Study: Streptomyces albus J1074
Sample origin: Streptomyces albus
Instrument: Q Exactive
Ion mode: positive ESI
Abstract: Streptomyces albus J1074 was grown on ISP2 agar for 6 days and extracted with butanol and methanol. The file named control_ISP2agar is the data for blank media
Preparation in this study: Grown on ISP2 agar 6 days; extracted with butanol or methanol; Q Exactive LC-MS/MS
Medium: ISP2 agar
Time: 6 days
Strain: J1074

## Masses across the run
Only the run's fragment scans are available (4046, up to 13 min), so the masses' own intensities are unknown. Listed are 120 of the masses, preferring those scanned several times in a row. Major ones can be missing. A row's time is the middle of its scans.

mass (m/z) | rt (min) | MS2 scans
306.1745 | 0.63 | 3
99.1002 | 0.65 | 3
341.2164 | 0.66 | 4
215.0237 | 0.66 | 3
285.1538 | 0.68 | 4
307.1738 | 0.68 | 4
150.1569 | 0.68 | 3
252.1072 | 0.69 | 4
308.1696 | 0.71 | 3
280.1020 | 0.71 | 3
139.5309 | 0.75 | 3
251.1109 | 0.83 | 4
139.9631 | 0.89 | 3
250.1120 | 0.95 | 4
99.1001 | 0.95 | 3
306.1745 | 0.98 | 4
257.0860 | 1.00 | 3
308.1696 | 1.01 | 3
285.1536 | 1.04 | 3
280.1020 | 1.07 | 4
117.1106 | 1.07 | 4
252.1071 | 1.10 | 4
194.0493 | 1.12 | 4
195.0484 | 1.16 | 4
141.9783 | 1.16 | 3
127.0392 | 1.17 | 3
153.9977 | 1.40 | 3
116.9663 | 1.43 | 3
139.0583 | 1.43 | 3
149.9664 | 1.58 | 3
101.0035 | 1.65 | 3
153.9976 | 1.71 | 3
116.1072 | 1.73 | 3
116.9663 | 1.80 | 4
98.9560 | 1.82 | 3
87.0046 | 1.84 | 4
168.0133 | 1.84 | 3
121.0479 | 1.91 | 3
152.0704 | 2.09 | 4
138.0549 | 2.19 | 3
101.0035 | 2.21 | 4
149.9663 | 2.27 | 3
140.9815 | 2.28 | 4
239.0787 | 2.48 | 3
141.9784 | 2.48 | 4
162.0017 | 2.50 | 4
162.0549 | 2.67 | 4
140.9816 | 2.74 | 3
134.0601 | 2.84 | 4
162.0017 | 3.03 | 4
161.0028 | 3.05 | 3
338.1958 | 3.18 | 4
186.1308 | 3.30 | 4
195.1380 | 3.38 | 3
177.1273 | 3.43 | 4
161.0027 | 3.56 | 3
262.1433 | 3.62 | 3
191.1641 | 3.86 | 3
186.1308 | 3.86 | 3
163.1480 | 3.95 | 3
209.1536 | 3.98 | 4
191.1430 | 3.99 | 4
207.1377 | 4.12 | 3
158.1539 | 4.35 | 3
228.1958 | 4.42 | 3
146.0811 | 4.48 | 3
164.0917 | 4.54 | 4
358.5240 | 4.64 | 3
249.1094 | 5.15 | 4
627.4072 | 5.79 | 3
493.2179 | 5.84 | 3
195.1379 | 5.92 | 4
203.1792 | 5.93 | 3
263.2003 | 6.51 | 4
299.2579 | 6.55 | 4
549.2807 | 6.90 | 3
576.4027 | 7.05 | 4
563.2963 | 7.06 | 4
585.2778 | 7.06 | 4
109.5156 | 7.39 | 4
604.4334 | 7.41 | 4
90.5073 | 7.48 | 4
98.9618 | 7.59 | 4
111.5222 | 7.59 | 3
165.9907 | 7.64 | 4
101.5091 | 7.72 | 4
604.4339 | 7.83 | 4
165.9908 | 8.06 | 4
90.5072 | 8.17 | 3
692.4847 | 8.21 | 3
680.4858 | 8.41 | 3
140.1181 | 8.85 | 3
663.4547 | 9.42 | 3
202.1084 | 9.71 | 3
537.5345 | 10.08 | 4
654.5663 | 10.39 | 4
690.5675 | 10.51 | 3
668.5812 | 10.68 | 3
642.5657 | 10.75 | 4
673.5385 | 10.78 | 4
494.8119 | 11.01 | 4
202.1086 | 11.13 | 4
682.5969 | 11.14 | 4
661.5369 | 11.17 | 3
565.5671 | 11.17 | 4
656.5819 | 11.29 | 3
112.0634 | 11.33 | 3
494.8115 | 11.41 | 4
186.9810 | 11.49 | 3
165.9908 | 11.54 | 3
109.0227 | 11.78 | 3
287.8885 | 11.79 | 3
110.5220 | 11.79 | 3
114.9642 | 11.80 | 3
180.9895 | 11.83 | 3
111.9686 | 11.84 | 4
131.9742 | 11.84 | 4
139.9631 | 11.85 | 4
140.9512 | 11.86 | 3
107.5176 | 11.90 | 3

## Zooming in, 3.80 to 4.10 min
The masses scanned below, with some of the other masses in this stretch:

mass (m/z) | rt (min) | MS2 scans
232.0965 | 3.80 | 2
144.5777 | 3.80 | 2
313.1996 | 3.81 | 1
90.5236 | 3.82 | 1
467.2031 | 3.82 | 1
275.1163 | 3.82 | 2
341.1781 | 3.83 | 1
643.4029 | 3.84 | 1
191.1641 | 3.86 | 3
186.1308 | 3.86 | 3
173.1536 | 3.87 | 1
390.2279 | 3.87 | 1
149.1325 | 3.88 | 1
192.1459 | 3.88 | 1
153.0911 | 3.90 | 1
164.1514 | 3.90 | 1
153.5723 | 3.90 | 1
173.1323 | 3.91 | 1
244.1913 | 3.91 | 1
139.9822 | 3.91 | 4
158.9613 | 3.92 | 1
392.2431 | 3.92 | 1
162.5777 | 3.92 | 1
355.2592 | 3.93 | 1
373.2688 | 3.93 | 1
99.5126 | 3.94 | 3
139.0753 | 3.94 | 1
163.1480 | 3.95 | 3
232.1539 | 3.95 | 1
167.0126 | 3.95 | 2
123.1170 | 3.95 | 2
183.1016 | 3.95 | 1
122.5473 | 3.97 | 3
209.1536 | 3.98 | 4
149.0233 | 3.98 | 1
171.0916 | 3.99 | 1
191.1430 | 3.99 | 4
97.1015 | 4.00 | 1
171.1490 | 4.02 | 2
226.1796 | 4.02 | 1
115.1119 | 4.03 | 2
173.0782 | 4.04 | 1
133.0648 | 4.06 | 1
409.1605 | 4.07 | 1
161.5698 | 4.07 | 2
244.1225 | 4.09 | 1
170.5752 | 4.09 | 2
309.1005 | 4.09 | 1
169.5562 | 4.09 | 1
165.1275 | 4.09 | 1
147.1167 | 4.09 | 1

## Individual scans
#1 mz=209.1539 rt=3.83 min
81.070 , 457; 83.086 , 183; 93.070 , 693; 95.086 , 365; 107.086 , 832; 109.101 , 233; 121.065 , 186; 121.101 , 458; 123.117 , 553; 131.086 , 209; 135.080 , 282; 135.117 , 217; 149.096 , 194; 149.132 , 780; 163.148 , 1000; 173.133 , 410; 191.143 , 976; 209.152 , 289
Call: Assigned ions: 191.143 C13H19O+, 163.148 C12H19+, 107.086 C8H11+. Ion formula C13H21O2+; adduct and structure open. Estimated probability 1.00.

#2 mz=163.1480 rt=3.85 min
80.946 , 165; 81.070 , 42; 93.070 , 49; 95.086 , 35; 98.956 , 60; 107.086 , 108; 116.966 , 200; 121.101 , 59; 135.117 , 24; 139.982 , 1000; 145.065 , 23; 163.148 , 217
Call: Precursor loses C4H8 to 107.086. Ion formula C12H19+; adduct and structure open. Possibly formed in the source. Much of the strong signal is not assigned to this ion.

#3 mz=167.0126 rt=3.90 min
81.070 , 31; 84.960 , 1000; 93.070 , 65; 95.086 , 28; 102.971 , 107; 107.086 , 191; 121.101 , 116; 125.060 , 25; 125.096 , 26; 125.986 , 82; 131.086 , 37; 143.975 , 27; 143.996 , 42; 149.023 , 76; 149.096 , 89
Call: Formula: undetermined. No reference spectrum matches.

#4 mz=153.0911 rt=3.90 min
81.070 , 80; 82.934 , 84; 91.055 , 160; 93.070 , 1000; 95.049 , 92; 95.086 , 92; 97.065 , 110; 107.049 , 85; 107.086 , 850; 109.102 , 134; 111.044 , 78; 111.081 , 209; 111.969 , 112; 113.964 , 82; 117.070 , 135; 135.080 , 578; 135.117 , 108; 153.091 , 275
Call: Assigned product ions: 135.080 C9H11O+, 107.086 C8H11+, 93.070 C7H9+. Ion formula C9H13O2+; adduct and structure open. Estimated probability 1.00.

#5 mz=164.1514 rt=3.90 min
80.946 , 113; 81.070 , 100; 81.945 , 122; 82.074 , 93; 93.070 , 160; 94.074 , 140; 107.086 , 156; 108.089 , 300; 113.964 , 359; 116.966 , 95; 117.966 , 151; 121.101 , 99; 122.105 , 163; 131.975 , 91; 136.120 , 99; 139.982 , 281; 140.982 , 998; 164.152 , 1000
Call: Precursor loses C3H6 to 122.105, C4H8 to 108.089. Ion formula C12H19+; adduct and structure open. What was isolated is the M+1 isotope of that ion.

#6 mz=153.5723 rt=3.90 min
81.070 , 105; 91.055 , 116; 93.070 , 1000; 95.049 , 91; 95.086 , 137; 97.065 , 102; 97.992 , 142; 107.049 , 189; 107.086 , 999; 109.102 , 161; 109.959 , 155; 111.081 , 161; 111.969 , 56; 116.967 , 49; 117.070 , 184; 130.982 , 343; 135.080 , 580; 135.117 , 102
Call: Formula: undetermined. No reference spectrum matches.

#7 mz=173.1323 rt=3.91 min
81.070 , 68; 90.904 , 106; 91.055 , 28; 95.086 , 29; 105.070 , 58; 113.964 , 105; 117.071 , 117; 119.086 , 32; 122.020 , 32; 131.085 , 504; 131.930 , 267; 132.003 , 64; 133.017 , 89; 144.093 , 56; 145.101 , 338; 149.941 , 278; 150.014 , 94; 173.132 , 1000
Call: Fragments: 145.101 C11H13+, 131.085 C10H11+, 119.086 C9H11+, 117.071 C9H9+, 105.070 C8H9+, 81.070 C6H9+. Ion formula C13H17+; adduct and structure open. Estimated probability 0.99.
Possible structures for C13H18O [M+H-H2O]+ (probability):
4,6,7-trimethyl-1,2,3,4-tetrahydronaphthalen-1-ol, Cc1cc2c(cc1C)C(O)CCC2C 10%
2,2,4,7-tetramethyl-1,3-dihydroinden-1-ol, Cc1ccc(C)c2c1CC(C)(C)C2O 4%
not listed 86%

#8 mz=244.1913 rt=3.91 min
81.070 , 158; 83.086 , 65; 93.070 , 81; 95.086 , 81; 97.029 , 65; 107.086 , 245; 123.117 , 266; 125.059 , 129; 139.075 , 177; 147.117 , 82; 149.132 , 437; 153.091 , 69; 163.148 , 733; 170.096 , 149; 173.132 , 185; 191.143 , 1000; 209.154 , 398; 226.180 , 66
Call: Assigned product ions: 191.143 C13H19O+, 163.148 C12H19+, 149.132 C11H17+. C13H26NO3+; most likely C13H22O3 as [M+NH4]+. No structure assigned. Estimated probability 0.93.

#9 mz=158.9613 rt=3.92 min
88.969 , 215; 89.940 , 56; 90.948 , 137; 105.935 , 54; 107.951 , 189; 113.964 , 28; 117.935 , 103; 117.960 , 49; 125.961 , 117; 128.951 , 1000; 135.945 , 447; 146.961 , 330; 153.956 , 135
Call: Reads as salt cluster ion. Estimated probability 0.80.

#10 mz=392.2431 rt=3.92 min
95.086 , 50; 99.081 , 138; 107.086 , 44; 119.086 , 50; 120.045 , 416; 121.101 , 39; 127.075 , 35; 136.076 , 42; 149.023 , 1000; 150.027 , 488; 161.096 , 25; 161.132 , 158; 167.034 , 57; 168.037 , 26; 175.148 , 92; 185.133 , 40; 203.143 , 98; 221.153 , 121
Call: Assigned product ions: 161.132 C12H17+, 149.023 C8H5O3+, 120.045 C7H6NO+. C22H34NO5+; most likely C22H33NO5 as [M+H]+. No structure assigned. Estimated probability 0.97.

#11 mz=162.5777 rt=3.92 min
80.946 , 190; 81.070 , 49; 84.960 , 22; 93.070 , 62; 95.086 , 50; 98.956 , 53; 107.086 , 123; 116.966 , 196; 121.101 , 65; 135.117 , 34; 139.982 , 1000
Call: Formula: undetermined. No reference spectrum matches.

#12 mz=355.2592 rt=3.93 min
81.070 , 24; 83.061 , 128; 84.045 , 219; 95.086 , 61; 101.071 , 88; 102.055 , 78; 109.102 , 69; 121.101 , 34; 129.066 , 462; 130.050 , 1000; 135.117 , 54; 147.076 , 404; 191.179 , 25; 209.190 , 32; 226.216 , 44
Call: Fragments: 147.076 C5H11N2O3+, 130.050 C5H8NO3+, 129.066 C5H9N2O2+, 84.045 C4H6NO+. C19H35N2O4+; most likely C19H34N2O4 as [M+H]+. No structure assigned. Estimated probability 0.97. Class: Carboxylic acids and derivatives.

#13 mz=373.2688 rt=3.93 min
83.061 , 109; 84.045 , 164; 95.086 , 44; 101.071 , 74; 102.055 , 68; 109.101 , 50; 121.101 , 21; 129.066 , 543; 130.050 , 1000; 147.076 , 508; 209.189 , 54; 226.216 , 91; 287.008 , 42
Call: Fragments: 226.216 C14H28NO+, 147.076 C5H11N2O3+, 130.050 C5H8NO3+, 129.066 C5H9N2O2+, 84.045 C4H6NO+, 83.061 C4H7N2+. C19H37N2O5+; most likely C19H36N2O5 as [M+H]+. No structure assigned. Estimated probability 1.00. Class: Carboxylic acids and derivatives.
Possible structures for C19H36N2O5 [M+H]+ (probability):
3-hydroxytetradecanoyl glutamine, CCCCCCCCCCCC(O)CC(=O)NC(CCC(N)=O)C(=O)O (in silico) 12%
not listed 88%

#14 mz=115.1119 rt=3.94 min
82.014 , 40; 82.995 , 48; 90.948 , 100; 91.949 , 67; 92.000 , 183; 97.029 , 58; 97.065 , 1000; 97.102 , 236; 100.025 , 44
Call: Precursor loses H2O to 97.102. Best ion formula, uncertain: C7H15O+. This scan alone may not settle the call.

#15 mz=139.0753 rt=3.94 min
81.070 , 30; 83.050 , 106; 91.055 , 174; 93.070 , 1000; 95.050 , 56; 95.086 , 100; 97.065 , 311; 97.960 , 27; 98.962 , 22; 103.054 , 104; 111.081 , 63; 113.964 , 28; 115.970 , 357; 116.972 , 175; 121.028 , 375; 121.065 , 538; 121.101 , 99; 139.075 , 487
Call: Assigned ions: 121.065 C8H9O+, 97.065 C6H9O+, 93.070 C7H9+. Ion formula C8H11O2+; adduct and structure open. Estimated probability 1.00.

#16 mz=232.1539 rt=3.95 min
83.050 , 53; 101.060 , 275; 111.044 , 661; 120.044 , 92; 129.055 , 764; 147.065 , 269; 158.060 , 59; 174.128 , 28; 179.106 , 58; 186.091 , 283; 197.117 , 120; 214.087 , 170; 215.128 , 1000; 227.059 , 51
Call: Assigned ions: 215.128 C11H19O4+, 129.055 C6H9O3+, 111.044 C6H7O2+. Ion formula C11H22NO4+; adduct and structure open. Estimated probability 1.00.

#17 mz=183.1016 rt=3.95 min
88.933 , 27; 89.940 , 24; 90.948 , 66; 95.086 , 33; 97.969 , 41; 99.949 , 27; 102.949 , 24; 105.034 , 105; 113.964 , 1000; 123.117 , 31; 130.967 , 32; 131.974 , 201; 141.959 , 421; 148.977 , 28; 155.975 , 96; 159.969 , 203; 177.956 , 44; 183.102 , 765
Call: Reads as inorganic or metal-containing ion. Estimated probability 0.80.

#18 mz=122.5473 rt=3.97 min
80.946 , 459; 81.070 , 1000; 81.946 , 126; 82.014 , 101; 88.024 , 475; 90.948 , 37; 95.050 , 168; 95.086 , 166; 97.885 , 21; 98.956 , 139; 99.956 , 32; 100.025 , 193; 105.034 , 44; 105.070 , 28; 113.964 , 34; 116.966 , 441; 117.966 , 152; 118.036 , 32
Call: Formula: undetermined. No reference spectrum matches.

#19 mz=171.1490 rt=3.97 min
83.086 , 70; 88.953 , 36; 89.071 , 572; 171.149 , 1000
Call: Assigned ions: 89.071 C3H9N2O+, 83.086 C6H11+. C9H19N2O+; most likely C9H18N2O as [M+H]+. No structure assigned. Estimated probability 0.93.
Possible structures for C9H18N2O [M+H]+ (probability):
2-amino-N-cyclohexylpropanamide, CC(N)C(=O)NC1CCCCC1 7%
2-(methylamino)-N-(1-methylcyclopentyl)acetamide, CNCC(=O)NC1(C)CCCC1 4%
1-Cyclohexyl-3-ethylurea, CCNC(=O)NC1CCCCC1 4%
not listed 85%

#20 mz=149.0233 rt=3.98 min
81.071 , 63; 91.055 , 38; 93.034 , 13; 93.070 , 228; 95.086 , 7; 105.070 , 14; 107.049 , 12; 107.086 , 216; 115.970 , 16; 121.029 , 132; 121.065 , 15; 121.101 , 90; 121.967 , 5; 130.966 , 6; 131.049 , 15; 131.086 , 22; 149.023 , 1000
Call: Precursor loses CO to 121.029. Ion formula C8H5O3+; adduct and structure open.

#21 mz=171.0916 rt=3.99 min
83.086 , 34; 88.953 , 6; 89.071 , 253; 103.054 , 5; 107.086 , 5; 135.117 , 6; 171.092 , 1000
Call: Formula: undetermined. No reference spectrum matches.

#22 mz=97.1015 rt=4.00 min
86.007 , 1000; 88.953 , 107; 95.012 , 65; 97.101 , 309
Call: Best ion formula, uncertain: C7H13+. Possibly formed in the source.

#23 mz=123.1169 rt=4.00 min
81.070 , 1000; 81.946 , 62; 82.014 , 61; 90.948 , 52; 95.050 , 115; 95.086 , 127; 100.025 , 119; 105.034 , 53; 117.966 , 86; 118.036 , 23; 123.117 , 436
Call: Fragments: 95.086 C7H11+, 81.070 C6H9+. Ion formula C9H15+; adduct and structure open. Estimated probability 0.95.

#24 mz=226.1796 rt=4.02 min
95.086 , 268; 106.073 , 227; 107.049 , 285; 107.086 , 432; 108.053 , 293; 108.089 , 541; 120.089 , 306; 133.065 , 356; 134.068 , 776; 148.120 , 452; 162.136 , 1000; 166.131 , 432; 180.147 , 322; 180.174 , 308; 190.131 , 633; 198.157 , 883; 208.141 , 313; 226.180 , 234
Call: Precursor loses CH2O2 to 180.174. Best ion formula, uncertain: C13H24NO2+. This scan alone may not settle the call. Much of the strong signal is not assigned to this ion.

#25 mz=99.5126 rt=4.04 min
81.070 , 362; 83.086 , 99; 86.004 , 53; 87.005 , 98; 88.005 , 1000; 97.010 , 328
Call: Formula: undetermined. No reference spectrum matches.

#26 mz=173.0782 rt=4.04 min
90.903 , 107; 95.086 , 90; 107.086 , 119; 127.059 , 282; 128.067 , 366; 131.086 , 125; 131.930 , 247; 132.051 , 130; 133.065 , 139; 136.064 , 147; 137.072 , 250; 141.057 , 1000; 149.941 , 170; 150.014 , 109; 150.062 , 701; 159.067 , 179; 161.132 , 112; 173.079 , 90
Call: Best ion formula, uncertain: C6H14NaO4+. This spectrum alone may not be enough to confirm it. Much of the strong signal is not assigned to this ion.

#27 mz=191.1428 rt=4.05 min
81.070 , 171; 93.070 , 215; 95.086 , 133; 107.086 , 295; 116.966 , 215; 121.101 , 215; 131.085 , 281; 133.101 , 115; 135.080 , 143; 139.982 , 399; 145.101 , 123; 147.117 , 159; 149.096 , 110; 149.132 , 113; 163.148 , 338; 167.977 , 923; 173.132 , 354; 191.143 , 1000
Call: Elutes with scan 8, and the two masses fit one molecule, C13H22O3, as [M+NH4]+ there and [M+H-2H2O]+ here. That would make the ion C13H19O+.

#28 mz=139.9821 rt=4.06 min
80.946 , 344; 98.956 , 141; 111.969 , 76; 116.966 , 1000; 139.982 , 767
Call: Reads as inorganic or metal-containing ion. Estimated probability 0.80.

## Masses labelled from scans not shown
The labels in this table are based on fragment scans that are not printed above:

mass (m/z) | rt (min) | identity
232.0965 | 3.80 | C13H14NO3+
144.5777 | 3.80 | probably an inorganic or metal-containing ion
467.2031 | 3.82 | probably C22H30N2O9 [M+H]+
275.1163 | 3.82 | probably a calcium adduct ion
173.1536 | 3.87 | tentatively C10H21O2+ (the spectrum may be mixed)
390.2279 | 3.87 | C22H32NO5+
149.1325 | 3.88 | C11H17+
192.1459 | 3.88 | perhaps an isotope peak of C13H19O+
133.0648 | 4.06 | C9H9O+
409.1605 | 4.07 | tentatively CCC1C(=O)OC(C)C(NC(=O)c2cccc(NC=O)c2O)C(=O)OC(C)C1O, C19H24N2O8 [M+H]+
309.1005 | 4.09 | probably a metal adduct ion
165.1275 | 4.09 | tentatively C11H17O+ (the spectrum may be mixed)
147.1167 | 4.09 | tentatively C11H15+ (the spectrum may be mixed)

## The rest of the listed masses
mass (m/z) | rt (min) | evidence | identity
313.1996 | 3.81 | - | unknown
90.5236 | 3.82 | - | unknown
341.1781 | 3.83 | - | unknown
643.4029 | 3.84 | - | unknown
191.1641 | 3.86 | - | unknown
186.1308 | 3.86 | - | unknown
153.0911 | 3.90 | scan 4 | C9H13O2+
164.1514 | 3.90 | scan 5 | perhaps an isotope peak of C12H19+
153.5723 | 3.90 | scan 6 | unknown
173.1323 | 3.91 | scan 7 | C13H17+
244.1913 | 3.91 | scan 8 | probably C13H22O3 [M+NH4]+
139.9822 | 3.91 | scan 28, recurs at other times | probably an inorganic or metal-containing ion (perhaps background, or a peak's tail)
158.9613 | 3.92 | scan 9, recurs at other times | probably a salt cluster ion (perhaps background, or a peak's tail)
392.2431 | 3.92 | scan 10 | probably C22H33NO5 [M+H]+
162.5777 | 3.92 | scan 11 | unknown
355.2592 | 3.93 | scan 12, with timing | probably [M+H-H2O]+ of the molecule that gives 373.2688 (C19H36N2O5)
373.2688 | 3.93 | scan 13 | probably C19H36N2O5 [M+H]+
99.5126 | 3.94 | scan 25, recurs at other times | unknown (perhaps background, or a peak's tail)
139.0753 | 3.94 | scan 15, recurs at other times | C8H11O2+ (perhaps background, or a peak's tail)
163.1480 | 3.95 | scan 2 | probably C12H19+ (the spectrum may be mixed)
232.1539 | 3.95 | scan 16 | C11H22NO4+
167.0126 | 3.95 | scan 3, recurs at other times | unknown (perhaps background, or a peak's tail)
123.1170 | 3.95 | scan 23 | C9H15+
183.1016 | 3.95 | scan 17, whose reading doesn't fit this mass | unknown
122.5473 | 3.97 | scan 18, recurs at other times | unknown (perhaps background, or a peak's tail)
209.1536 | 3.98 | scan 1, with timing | probably [M+H-H2O]+ of the molecule that gives 244.1913 (C13H22O3)
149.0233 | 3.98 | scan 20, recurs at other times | probably C8H5O3+ (perhaps background, or a peak's tail)
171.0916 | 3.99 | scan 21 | unknown
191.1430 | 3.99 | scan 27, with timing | probably [M+H-2H2O]+ of the molecule that gives 244.1913 (C13H22O3)
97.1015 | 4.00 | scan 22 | tentatively C7H13+
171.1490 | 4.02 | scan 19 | probably C9H18N2O [M+H]+
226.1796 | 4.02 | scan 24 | tentatively C13H24NO2+ (the spectrum may be mixed)
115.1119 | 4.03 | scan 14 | tentatively C7H15O+
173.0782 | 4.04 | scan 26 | tentatively C6H14NaO4+ (the spectrum may be mixed)
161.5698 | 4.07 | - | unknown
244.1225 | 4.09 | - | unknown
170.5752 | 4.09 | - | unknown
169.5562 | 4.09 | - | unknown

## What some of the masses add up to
- At 3.91 min, 3 masses probably come from one molecule, C13H22O3: 244.1913 [M+NH4]+, 209.1536 [M+H-H2O]+ and 191.1430 [M+H-2H2O]+.
- At 3.93 min, 2 masses probably come from one molecule, C19H36N2O5: 373.2688 [M+H]+ and 355.2592 [M+H-H2O]+.